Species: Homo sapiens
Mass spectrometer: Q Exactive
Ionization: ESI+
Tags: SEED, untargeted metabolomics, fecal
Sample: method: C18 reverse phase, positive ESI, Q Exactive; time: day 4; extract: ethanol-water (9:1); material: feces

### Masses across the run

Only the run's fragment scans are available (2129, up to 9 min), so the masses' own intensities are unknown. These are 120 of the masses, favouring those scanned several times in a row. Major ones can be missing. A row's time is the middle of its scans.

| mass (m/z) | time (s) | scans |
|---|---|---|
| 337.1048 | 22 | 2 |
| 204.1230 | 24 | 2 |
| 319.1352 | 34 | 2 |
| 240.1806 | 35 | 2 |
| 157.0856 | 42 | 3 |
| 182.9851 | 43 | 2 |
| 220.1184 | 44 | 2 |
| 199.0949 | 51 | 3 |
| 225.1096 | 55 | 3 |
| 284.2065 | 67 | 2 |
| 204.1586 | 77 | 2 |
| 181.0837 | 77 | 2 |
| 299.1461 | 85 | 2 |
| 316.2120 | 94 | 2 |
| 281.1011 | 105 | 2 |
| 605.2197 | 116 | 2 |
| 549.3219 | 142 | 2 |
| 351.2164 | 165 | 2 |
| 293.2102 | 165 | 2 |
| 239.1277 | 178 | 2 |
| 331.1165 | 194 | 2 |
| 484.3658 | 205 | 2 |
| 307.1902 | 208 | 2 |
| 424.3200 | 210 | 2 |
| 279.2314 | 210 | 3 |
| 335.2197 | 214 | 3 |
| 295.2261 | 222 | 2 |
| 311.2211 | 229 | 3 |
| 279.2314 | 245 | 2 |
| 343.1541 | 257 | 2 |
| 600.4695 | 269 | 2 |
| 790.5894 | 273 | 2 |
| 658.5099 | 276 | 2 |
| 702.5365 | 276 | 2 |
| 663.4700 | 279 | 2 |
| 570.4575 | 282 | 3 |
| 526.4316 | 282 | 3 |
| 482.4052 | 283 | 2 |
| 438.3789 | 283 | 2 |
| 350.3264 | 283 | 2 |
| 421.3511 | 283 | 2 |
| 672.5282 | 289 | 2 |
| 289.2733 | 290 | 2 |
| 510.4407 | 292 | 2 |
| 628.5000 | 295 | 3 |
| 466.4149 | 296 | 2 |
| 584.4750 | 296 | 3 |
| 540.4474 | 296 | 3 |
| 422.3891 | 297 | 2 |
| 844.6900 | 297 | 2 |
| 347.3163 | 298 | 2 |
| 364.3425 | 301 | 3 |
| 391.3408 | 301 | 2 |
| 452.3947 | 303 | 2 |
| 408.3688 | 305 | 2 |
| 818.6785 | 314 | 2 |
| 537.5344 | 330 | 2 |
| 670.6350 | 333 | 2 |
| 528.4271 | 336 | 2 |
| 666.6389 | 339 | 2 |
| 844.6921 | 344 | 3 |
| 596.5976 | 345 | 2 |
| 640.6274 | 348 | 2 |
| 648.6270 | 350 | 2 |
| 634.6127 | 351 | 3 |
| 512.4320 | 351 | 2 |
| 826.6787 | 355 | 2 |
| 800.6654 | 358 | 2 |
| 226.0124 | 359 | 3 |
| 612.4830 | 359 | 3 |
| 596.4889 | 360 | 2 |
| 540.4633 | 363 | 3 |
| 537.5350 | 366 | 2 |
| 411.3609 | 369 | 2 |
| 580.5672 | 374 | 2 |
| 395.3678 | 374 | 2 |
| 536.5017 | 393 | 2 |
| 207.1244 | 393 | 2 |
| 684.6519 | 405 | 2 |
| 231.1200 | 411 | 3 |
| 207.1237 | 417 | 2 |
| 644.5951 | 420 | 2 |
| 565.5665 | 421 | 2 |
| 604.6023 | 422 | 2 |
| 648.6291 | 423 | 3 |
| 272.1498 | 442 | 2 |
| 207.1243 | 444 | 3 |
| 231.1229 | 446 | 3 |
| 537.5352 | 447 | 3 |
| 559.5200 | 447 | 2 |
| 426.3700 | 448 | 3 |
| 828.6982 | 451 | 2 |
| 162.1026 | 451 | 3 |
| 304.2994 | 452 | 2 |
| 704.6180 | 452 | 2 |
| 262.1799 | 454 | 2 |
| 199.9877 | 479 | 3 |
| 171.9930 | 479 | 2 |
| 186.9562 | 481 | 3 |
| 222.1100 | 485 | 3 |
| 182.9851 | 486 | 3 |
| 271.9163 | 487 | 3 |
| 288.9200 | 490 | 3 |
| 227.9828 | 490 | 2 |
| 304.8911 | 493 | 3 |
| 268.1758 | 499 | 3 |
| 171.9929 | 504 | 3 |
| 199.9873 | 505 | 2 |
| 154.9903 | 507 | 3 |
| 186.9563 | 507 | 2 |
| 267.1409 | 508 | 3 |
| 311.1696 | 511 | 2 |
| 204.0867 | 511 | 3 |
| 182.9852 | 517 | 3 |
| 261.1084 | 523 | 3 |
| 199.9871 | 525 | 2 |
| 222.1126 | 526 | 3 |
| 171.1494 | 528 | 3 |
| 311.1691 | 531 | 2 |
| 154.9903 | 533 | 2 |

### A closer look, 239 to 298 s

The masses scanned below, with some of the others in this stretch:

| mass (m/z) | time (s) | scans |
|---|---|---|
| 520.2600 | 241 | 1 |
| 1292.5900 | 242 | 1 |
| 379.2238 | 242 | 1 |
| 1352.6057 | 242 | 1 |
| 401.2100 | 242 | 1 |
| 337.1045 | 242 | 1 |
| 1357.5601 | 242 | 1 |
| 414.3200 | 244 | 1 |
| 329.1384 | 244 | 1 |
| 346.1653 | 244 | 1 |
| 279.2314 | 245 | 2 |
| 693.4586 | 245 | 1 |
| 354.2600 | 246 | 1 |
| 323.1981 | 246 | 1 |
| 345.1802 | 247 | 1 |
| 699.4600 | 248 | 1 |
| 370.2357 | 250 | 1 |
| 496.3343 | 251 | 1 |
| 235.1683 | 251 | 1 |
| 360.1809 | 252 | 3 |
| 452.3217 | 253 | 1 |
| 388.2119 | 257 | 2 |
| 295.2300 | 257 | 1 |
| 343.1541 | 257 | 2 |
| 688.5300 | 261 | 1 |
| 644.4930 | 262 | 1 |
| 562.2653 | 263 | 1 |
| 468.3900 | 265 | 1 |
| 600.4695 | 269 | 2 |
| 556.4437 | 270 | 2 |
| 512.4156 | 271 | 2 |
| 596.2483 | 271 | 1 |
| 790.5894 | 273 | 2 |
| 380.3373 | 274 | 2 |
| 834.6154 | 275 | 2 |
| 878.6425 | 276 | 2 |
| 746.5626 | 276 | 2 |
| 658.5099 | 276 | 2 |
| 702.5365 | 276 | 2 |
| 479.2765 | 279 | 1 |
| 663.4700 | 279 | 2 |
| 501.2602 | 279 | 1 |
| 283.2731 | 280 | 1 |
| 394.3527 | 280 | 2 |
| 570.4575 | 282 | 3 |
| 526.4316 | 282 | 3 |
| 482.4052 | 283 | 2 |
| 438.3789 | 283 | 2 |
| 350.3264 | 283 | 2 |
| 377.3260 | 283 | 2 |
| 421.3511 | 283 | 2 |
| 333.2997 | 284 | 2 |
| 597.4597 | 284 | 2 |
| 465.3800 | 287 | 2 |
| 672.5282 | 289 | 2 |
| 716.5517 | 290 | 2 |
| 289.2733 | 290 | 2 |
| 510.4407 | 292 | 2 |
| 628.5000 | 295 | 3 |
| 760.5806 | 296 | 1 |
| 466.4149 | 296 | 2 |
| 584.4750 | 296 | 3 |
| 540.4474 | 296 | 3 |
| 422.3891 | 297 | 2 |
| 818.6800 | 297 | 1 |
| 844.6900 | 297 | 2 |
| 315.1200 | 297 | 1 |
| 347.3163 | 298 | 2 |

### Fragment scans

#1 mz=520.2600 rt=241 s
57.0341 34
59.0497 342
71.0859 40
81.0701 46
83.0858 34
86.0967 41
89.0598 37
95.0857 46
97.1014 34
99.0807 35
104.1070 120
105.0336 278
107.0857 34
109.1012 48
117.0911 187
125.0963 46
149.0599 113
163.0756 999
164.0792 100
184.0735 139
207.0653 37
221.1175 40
Small ions: 104.1070 C5H14NO+, 59.0497 C3H7O+.

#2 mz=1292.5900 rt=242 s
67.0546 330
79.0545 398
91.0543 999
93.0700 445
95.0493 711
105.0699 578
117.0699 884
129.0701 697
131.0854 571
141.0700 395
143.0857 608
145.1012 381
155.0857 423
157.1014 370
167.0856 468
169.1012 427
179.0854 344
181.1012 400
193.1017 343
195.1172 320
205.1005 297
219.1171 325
Small ions: 169.1012 C13H13+, 157.1014 C12H13+, 155.0857 C12H11+, 145.1012 C11H13+, 143.0857 C11H11+, 141.0700 C11H9+, 131.0854 C10H11+, 129.0701 C10H9+, 117.0699 C9H9+, 105.0699 C8H9+, 93.0700 C7H9+, 91.0543 C7H7+, 79.0545 C6H7+, 67.0546 C5H7+.

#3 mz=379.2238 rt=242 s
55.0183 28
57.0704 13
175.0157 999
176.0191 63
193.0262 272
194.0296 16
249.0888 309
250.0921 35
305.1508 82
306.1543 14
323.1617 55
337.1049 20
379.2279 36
Ranked ion formulas (unconfirmed): C18H36O6P+, score 0.57. If right, neutral C18H35O6P, [M+H]+. Under C18H36O6P+: peaks explained: 323.1617 C14H28O6P+, 305.1508 C14H26O5P+, 249.0888 C10H18O5P+, 193.0262 C6H10O5P+, 175.0157 C6H8O4P+.

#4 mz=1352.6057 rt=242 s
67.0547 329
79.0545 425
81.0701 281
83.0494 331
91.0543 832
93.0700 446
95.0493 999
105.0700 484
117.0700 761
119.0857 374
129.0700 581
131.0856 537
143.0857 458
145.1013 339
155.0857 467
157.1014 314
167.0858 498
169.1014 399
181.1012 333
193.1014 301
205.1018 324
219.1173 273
Small ions: 169.1014 C13H13+, 157.1014 C12H13+, 155.0857 C12H11+, 145.1013 C11H13+, 143.0857 C11H11+, 131.0856 C10H11+, 129.0700 C10H9+, 119.0857 C9H11+, 117.0700 C9H9+, 105.0700 C8H9+, 93.0700 C7H9+, 91.0543 C7H7+, 81.0701 C6H9+, 79.0545 C6H7+, 67.0547 C5H7+.

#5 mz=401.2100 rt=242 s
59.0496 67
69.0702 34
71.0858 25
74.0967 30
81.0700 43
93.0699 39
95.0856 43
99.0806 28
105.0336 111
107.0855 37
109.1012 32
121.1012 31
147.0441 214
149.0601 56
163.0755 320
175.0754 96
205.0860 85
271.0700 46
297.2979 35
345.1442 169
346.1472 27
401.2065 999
Small ions: 121.1012 C9H13+, 109.1012 C8H13+, 107.0855 C8H11+, 95.0856 C7H11+, 93.0699 C7H9+, 81.0700 C6H9+, 74.0967 C4H12N+, 71.0858 C5H11+, 69.0702 C5H9+, 59.0496 C3H7O+.

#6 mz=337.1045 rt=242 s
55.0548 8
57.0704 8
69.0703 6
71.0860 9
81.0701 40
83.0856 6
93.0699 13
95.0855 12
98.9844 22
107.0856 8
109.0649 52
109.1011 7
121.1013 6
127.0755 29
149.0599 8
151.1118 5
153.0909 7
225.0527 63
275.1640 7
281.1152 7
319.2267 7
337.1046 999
Tentative composition C18H18NaO5+. This scan alone may not settle the call.
Fragment ions:
55.0548 C4H7+
57.0704 C4H9+
69.0703 C5H9+
71.0860 C5H11+
81.0701 C6H9+
83.0856 C6H11+
93.0699 C7H9+
95.0855 C7H11+
107.0856 C8H11+
109.0649 C7H9O+
109.1011 C8H13+
121.1013 C9H13+
127.0755 C7H11O2+
149.0599 C9H9O2+
151.1118 C10H15O+
153.0909 C9H13O2+
225.0527 C12H10NaO3+
281.1152 C16H18NaO3+ (loss of C2O2)
337.1046 C18H18NaO5+ precursor

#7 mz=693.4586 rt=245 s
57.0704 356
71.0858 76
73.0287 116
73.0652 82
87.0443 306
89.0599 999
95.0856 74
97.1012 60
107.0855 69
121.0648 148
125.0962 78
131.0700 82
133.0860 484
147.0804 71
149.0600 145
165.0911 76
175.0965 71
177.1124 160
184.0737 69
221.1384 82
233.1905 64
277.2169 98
Small ions: 107.0855 C8H11+, 97.1012 C7H13+, 95.0856 C7H11+, 89.0599 C4H9O2+, 87.0443 C4H7O2+, 73.0287 C3H5O2+, 71.0858 C5H11+, 57.0704 C4H9+. Ranked ion formulas (unconfirmed): C39H65O10+, score 0.17.

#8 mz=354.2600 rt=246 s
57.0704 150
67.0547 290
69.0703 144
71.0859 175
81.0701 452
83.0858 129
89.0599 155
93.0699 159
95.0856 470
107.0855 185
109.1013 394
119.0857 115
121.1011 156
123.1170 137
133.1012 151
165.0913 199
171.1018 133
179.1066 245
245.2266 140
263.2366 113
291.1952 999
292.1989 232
Small ions: 133.1012 C10H13+, 123.1170 C9H15+, 121.1011 C9H13+, 119.0857 C9H11+, 109.1013 C8H13+, 107.0855 C8H11+, 95.0856 C7H11+, 93.0699 C7H9+, 89.0599 C4H9O2+, 83.0858 C6H11+, 81.0701 C6H9+, 71.0859 C5H11+, 69.0703 C5H9+, 67.0547 C5H7+, 57.0704 C4H9+.

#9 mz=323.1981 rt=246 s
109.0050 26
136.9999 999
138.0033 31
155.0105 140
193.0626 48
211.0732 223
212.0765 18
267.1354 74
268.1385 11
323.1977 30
[M+H]+ of C15H31O5P, probably butyl 3-dibutoxyphosphorylpropanoate, CCCCOC(=O)CCP(=O)(OCCCC)OCCCC. Likely class: Organic phosphonic acids and derivatives.
Fragment ions:
136.9999 C3H6O4P+
155.0105 C3H8O5P+
193.0626 C7H14O4P+
211.0732 C7H16O5P+
267.1354 C11H24O5P+ (loss of C4H8)
323.1977 C15H32O5P+ precursor
Structure candidates for C15H31O5P [M+H]+, most likely first:
butyl 3-dibutoxyphosphorylpropanoate, CCCCOC(=O)CCP(=O)(OCCCC)OCCCC (0.73)
none of these (0.27)

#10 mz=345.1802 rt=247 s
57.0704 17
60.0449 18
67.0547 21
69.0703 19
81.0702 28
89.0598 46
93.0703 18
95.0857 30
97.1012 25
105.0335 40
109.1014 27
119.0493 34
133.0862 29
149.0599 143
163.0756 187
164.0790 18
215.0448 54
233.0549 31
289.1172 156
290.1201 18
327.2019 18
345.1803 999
Appears at about the same time as scan 9, and together they fit one molecule, C15H31O5P, as [M+H]+ there and [M+Na]+ here. From this scan alone: Tentative composition C19H25N2O4+. The call may need more than this one scan.
Fragment ions:
57.0704 C4H9+
60.0449 C2H6NO+
67.0547 C5H7+
69.0703 C5H9+
81.0702 C6H9+
93.0703 C7H9+
95.0857 C7H11+
97.1012 C7H13+
105.0335 C7H5O+
109.1014 C8H13+
119.0493 C8H7O+
149.0599 C9H9O2+
163.0756 C10H11O2+
215.0448 C11H7N2O3+
233.0549 C11H9N2O4+
289.1172 C15H17N2O4+ (loss of C4H8)
345.1803 C19H25N2O4+ precursor

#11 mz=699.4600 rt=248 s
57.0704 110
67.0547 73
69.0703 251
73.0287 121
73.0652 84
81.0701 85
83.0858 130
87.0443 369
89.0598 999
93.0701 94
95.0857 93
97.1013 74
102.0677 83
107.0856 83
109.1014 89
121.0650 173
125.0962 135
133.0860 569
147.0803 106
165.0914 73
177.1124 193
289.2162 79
Small ions: 109.1014 C8H13+, 107.0856 C8H11+, 97.1013 C7H13+, 95.0857 C7H11+, 93.0701 C7H9+, 89.0598 C4H9O2+, 87.0443 C4H7O2+, 83.0858 C6H11+, 81.0701 C6H9+, 73.0652 C4H9O+, 73.0287 C3H5O2+, 69.0703 C5H9+, 67.0547 C5H7+, 57.0704 C4H9+.

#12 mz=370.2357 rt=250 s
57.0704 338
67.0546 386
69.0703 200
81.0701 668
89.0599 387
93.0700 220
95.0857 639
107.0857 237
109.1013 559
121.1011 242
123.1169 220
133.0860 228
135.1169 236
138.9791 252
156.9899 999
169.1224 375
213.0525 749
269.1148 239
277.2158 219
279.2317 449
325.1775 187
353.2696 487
Precursor loses C2H7N to 325.1775. Small ions: 135.1169 C10H15+, 123.1169 C9H15+, 121.1011 C9H13+, 109.1013 C8H13+, 107.0857 C8H11+, 95.0857 C7H11+, 93.0700 C7H9+, 89.0599 C4H9O2+, 81.0701 C6H9+, 69.0703 C5H9+, 67.0546 C5H7+, 57.0704 C4H9+.

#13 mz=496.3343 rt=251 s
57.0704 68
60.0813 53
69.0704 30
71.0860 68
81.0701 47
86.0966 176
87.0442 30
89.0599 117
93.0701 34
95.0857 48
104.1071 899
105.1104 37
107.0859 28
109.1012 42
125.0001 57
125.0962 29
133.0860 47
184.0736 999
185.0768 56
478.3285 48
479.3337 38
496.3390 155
Small ions: 104.1071 C5H14NO+, 89.0599 C4H9O2+, 86.0966 C5H12N+, 71.0860 C5H11+, 60.0813 C3H10N+, 57.0704 C4H9+.

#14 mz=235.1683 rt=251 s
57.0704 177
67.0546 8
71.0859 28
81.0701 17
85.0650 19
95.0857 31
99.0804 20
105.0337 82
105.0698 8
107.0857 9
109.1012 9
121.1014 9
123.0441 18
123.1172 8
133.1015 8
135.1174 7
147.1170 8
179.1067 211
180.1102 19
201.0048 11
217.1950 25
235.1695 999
[M+H]+ of C15H22O2, probably 3,5-Ditert-butyl-4-hydroxybenzaldehyde, CC(C)(C)c1cc(C=O)cc(C(C)(C)C)c1O.
Fragment ions:
57.0704 C4H9+ (piece *C(C)(C)C)
71.0859 C5H11+
81.0701 C6H9+
85.0650 C5H9O+
95.0857 C7H11+
99.0804 C6H11O+
105.0337 C7H5O+ benzoyl
107.0857 C8H11+
109.1012 C8H13+
121.1014 C9H13+
123.0441 C7H7O2+
179.1067 C11H15O2+ (piece *c1cc(C=O)cc(C(C)(C)C)c1O)
235.1695 C15H23O2+ precursor
Structure candidates for C15H22O2 [M+H]+, most likely first:
3,5-Ditert-butyl-4-hydroxybenzaldehyde, CC(C)(C)c1cc(C=O)cc(C(C)(C)C)c1O (0.81)
3,5-Di-tert-butylsalicylaldehyde, CC(C)(C)c1cc(C=O)c(O)c(C(C)(C)C)c1 (0.06)
none of these (0.13)

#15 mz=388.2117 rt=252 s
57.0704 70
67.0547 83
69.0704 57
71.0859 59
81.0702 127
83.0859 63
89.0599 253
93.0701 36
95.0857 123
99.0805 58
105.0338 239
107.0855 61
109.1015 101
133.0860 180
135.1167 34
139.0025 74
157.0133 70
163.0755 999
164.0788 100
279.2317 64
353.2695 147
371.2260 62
Tentative composition C22H30NO5+.
Fragment ions:
57.0704 C4H9+
67.0547 C5H7+
69.0704 C5H9+
71.0859 C5H11+
81.0702 C6H9+
83.0859 C6H11+
95.0857 C7H11+
99.0805 C6H11O+
105.0338 C7H5O+
107.0855 C8H11+
109.1015 C8H13+
157.0133 C6H5O5+
163.0755 C10H11O2+

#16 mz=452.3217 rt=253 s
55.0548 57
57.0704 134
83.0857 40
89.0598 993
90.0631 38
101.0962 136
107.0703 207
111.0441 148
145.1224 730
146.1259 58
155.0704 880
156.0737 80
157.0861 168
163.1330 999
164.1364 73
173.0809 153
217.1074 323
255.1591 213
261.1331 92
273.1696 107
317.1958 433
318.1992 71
[M+NH4]+ of C22H42O8, probably Bis[2-(2-butoxyethoxy)ethyl] hexandioate, CCCCOCCOCCOC(=O)CCCCC(=O)OCCOCCOCCCC.
Fragment ions:
55.0548 C4H7+
57.0704 C4H9+ (piece *CCCC)
83.0857 C6H11+
89.0598 C4H9O2+
101.0962 C6H13O+ (piece *CCOCCCC)
107.0703 C4H11O3+
111.0441 C6H7O2+
145.1224 C8H17O2+ (piece *CCOCCOCCCC)
155.0704 C8H11O3+
157.0861 C8H13O3+
163.1330 C8H19O3+ (piece *OCCOCCOCCCC)
173.0809 C8H13O4+
217.1074 C10H17O5+
Structure candidates for C22H42O8 [M+NH4]+, most likely first:
Bis[2-(2-butoxyethoxy)ethyl] hexandioate, CCCCOCCOCCOC(=O)CCCCC(=O)OCCOCCOCCCC (0.71)
bis[2-(2-butoxyethoxy)ethyl] 2-propylpropanedioate, CCCCOCCOCCOC(=O)C(CCC)C(=O)OCCOCCOCCCC (0.03)
none of these (0.26)

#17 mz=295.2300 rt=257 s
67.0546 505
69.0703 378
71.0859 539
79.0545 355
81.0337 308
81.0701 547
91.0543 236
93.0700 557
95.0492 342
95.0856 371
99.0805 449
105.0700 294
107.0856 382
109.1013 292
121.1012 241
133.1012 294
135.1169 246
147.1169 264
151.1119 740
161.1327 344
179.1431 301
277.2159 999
Small ions: 95.0856 C7H11+, 93.0700 C7H9+, 91.0543 C7H7+, 81.0701 C6H9+, 79.0545 C6H7+, 71.0859 C5H11+, 69.0703 C5H9+, 67.0546 C5H7+.

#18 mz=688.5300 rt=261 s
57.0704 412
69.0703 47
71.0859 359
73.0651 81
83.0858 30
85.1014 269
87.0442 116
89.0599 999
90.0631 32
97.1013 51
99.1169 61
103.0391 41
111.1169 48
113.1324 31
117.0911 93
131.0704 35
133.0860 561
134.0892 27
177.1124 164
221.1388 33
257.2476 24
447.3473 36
Small ions: 99.1169 C7H15+, 97.1013 C7H13+, 89.0599 C4H9O2+, 87.0442 C4H7O2+, 85.1014 C6H13+, 71.0859 C5H11+, 57.0704 C4H9+.

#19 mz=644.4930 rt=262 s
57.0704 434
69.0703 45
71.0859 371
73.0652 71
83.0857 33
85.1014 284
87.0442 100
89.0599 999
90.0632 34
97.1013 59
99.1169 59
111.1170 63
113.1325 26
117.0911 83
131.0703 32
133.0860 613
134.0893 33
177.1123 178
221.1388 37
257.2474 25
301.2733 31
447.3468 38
Tentatively CCCCCCCCCCCCOCCOCCOCCOCCOCCOCCOCCOCCOCCOCCO or a related isomer (C32H66O11, [M+NH4]+).
Fragment ions:
57.0704 C4H9+
69.0703 C5H9+
71.0859 C5H11+
73.0652 C4H9O+
85.1014 C6H13+
87.0442 C4H7O2+
89.0599 C4H9O2+
97.1013 C7H13+
99.1169 C7H15+
111.1170 C8H15+
117.0911 C6H13O2+
133.0860 C6H13O3+
177.1123 C8H17O4+

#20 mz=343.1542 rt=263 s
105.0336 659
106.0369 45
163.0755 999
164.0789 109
[M+H]+ of C20H22O5; best candidate, uncertain: Di(propylene glycol) dibenzoate, CC(COCC(C)OC(=O)c1ccccc1)OC(=O)c1ccccc1.
Fragment ions:
105.0336 C7H5O+
163.0755 C10H11O2+
Structure candidates for C20H22O5 [M+H]+, most likely first:
Di(propylene glycol) dibenzoate, CC(COCC(C)OC(=O)c1ccccc1)OC(=O)c1ccccc1 (0.61)
2-(2-benzoyloxypropoxy)propyl benzoate, CC(COC(=O)c1ccccc1)OCC(C)OC(=O)c1ccccc1 (0.11)
3-(3-benzoyloxypropoxy)propyl benzoate, O=C(OCCCOCCCOC(=O)c1ccccc1)c1ccccc1 (0.10)
2-(1-benzoyloxypropan-2-yloxy)propyl benzoate, CC(COC(=O)c1ccccc1)OC(C)COC(=O)c1ccccc1 (0.09)
none of these (0.09)

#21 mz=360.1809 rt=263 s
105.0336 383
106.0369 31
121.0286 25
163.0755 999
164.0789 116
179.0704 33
[M+NH4]+ of C20H22O5; best candidate, uncertain: Di(propylene glycol) dibenzoate, CC(COCC(C)OC(=O)c1ccccc1)OC(=O)c1ccccc1.
Fragment ions:
105.0336 C7H5O+
163.0755 C10H11O2+
Structure candidates for C20H22O5 [M+NH4]+, most likely first:
Di(propylene glycol) dibenzoate, CC(COCC(C)OC(=O)c1ccccc1)OC(=O)c1ccccc1 (0.63)
2-(2-benzoyloxypropoxy)propyl benzoate, CC(COC(=O)c1ccccc1)OCC(C)OC(=O)c1ccccc1 (0.14)
2-(1-benzoyloxypropan-2-yloxy)propyl benzoate, CC(COC(=O)c1ccccc1)OC(C)COC(=O)c1ccccc1 (0.06)
3-(3-benzoyloxypropoxy)propyl benzoate, O=C(OCCCOCCCOC(=O)c1ccccc1)c1ccccc1 (0.04)
none of these (0.13)

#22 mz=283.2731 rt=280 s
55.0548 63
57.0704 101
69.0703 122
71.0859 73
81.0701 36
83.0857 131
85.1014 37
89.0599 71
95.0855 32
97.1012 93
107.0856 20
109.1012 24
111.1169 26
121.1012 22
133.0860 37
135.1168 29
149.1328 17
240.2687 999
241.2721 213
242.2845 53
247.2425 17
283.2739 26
Ion C17H35N2O+, likely [M+H]+ of C17H34N2O; structure open.
Fragment ions:
55.0548 C4H7+
57.0704 C4H9+
69.0703 C5H9+
71.0859 C5H11+
83.0857 C6H11+
97.1012 C7H13+
240.2687 C16H34N+ (loss of HNCO)
283.2739 C17H35N2O+ precursor
Structure candidates for C17H34N2O [M+H]+, most likely first:
[(Z)-hexadec-7-enyl]urea, CCCCCCCCC=CCCCCCCNC(N)=O (0.44)
none of these (0.56)

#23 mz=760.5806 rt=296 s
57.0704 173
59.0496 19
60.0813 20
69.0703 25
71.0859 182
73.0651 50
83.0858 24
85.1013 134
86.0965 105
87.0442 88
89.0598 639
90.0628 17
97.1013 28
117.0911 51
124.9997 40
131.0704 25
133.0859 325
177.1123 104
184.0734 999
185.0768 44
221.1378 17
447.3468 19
Lipid: PC 34:1 (C42H82NO8P, [M+H]+).
Fragment ions:
57.0704 C4H9+
71.0859 C5H11+
73.0651 C4H9O+
85.1013 C6H13+
86.0965 C5H12N+
87.0442 C4H7O2+
117.0911 C6H13O2+
184.0734 C5H15NO4P+

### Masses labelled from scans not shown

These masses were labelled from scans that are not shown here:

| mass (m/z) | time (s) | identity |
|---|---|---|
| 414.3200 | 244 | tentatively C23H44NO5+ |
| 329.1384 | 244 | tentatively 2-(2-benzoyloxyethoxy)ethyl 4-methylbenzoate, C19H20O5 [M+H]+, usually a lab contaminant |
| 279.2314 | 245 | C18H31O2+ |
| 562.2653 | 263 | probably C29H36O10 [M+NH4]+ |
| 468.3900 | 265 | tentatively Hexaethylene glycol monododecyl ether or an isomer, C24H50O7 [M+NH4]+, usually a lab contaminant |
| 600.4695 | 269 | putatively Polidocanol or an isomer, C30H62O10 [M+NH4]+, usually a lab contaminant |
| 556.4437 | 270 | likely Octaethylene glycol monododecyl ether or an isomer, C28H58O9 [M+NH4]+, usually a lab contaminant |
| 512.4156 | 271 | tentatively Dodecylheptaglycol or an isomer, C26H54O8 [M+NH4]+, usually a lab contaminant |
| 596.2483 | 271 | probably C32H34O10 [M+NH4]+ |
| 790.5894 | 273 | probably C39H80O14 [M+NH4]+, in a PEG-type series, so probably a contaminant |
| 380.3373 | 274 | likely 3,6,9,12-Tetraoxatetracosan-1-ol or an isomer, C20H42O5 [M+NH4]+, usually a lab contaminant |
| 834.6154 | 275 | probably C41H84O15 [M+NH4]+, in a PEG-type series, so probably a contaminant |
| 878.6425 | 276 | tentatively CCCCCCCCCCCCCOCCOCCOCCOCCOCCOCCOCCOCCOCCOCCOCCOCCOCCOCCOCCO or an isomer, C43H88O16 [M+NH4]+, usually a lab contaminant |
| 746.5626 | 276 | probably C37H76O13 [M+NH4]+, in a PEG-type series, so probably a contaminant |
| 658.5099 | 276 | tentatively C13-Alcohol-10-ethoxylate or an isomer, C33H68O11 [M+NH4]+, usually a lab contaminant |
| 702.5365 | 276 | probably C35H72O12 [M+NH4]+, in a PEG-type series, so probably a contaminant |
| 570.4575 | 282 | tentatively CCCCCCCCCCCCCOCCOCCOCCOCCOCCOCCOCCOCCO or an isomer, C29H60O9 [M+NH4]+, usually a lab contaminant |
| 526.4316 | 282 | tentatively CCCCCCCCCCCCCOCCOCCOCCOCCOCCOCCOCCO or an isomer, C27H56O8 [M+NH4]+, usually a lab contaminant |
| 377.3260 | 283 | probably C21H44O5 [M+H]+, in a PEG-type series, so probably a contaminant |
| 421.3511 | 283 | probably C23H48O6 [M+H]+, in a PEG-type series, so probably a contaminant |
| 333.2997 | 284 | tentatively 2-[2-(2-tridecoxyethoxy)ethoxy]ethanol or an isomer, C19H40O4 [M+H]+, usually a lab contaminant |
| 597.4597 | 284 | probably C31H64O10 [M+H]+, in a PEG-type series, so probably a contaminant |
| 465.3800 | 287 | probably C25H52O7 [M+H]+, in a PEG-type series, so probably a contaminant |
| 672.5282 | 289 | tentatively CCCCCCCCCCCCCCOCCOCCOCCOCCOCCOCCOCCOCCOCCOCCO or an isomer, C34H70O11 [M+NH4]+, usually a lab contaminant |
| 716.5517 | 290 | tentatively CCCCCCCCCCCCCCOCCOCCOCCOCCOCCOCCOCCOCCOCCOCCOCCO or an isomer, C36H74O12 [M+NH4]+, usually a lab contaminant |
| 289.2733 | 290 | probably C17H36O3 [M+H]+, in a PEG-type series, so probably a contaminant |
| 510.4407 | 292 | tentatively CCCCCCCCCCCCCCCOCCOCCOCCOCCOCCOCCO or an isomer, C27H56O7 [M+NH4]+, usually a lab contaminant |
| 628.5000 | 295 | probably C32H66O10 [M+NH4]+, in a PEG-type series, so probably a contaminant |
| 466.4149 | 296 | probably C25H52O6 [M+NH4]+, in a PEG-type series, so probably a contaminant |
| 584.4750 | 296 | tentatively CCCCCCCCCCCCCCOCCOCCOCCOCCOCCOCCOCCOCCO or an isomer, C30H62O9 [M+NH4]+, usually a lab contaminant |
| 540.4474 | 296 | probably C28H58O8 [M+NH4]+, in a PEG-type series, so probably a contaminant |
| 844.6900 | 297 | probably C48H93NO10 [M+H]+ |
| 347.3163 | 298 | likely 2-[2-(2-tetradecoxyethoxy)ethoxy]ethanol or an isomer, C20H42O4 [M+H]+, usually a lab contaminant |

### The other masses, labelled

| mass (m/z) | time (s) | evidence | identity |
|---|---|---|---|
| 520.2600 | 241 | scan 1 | unknown |
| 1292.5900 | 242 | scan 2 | unknown |
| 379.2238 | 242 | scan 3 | unknown |
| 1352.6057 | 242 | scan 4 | unknown |
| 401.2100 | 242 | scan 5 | unknown |
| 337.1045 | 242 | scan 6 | tentatively C18H18NaO5+ |
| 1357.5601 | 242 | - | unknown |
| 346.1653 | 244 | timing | probably [M+NH4]+ of the molecule that gives 329.1384 (tentatively 2-(2-benzoyloxyethoxy)ethyl 4-methylbenzoate), usually a lab contaminant |
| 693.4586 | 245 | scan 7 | unknown |
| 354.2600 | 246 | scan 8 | unknown |
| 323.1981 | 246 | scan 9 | likely butyl 3-dibutoxyphosphorylpropanoate, C15H31O5P [M+H]+, usually a lab contaminant |
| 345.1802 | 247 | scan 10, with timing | tentatively C19H25N2O4+, though it may just be [M+Na]+ of the molecule that gives 323.1981 (likely butyl 3-dibutoxyphosphorylpropanoate), usually a lab contaminant |
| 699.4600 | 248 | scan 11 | unknown |
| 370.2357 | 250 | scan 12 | unknown |
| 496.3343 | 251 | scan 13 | unknown |
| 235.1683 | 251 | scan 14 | likely 3,5-Ditert-butyl-4-hydroxybenzaldehyde, C15H22O2 [M+H]+, usually a lab contaminant |
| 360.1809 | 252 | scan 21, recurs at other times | tentatively Di(propylene glycol) dibenzoate, C20H22O5 [M+NH4]+, usually a lab contaminant (perhaps background, or a peak's tail) |
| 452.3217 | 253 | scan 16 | likely Bis[2-(2-butoxyethoxy)ethyl] hexandioate, C22H42O8 [M+NH4]+, usually a lab contaminant |
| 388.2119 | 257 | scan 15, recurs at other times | tentatively C22H30NO5+ (perhaps background, or a peak's tail) |
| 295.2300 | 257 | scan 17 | unknown |
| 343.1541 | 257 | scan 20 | tentatively Di(propylene glycol) dibenzoate, C20H22O5 [M+H]+, usually a lab contaminant |
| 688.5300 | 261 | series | likely a PEG-type polymer or detergent, one of a series with steps of C2H4O |
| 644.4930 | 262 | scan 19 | tentatively CCCCCCCCCCCCOCCOCCOCCOCCOCCOCCOCCOCCOCCOCCO or an isomer, C32H66O11 [M+NH4]+, usually a lab contaminant |
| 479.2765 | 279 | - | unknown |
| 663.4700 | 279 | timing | probably [M+Na]+ of the molecule that gives 658.5099 (tentatively C13-Alcohol-10-ethoxylate or an isomer), usually a lab contaminant |
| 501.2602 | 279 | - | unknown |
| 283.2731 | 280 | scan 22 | probably C17H34N2O [M+H]+ |
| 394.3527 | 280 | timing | probably [M+NH4]+ of the molecule that gives 377.3260 (C21H44O5), in a PEG-type series, so probably a contaminant |
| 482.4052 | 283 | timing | probably [M+NH4]+ of the molecule that gives 465.3800 (C25H52O7), in a PEG-type series, so probably a contaminant |
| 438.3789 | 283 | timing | probably [M+NH4]+ of the molecule that gives 421.3511 (C23H48O6), in a PEG-type series, so probably a contaminant |
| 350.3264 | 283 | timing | probably [M+NH4]+ of the molecule that gives 333.2997 (tentatively 2-[2-(2-tridecoxyethoxy)ethoxy]ethanol or an isomer), usually a lab contaminant |
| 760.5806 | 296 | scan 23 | PC 34:1, C42H82NO8P [M+H]+, though it lies in a PEG-type series |
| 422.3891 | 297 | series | likely a PEG-type polymer or detergent, one of a series with steps of C2H4O |
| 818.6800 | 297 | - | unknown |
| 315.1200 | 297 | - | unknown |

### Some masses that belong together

- At 244 s, 2 masses probably come from one molecule, tentatively 2-(2-benzoyloxyethoxy)ethyl 4-methylbenzoate (C19H20O5), usually a lab contaminant: 329.1384 [M+H]+ and 346.1653 [M+NH4]+.
- At 276 s, 2 masses probably come from one molecule, tentatively C13-Alcohol-10-ethoxylate or an isomer (C33H68O11), usually a lab contaminant: 658.5099 [M+NH4]+ and 663.4700 [M+Na]+.
- At 283 s, 2 masses probably come from one molecule, C21H44O5, in a PEG-type series, so probably a contaminant: 377.3260 [M+H]+ and 394.3527 [M+NH4]+.
- At 283 s, 2 masses probably come from one molecule, C23H48O6, in a PEG-type series, so probably a contaminant: 421.3511 [M+H]+ and 438.3789 [M+NH4]+.
- At 284 s, 2 masses probably come from one molecule, tentatively 2-[2-(2-tridecoxyethoxy)ethoxy]ethanol or an isomer (C19H40O4), usually a lab contaminant: 333.2997 [M+H]+ and 350.3264 [M+NH4]+.
- At 287 s, 2 masses probably come from one molecule, C25H52O7, in a PEG-type series, so probably a contaminant: 465.3800 [M+H]+ and 482.4052 [M+NH4]+.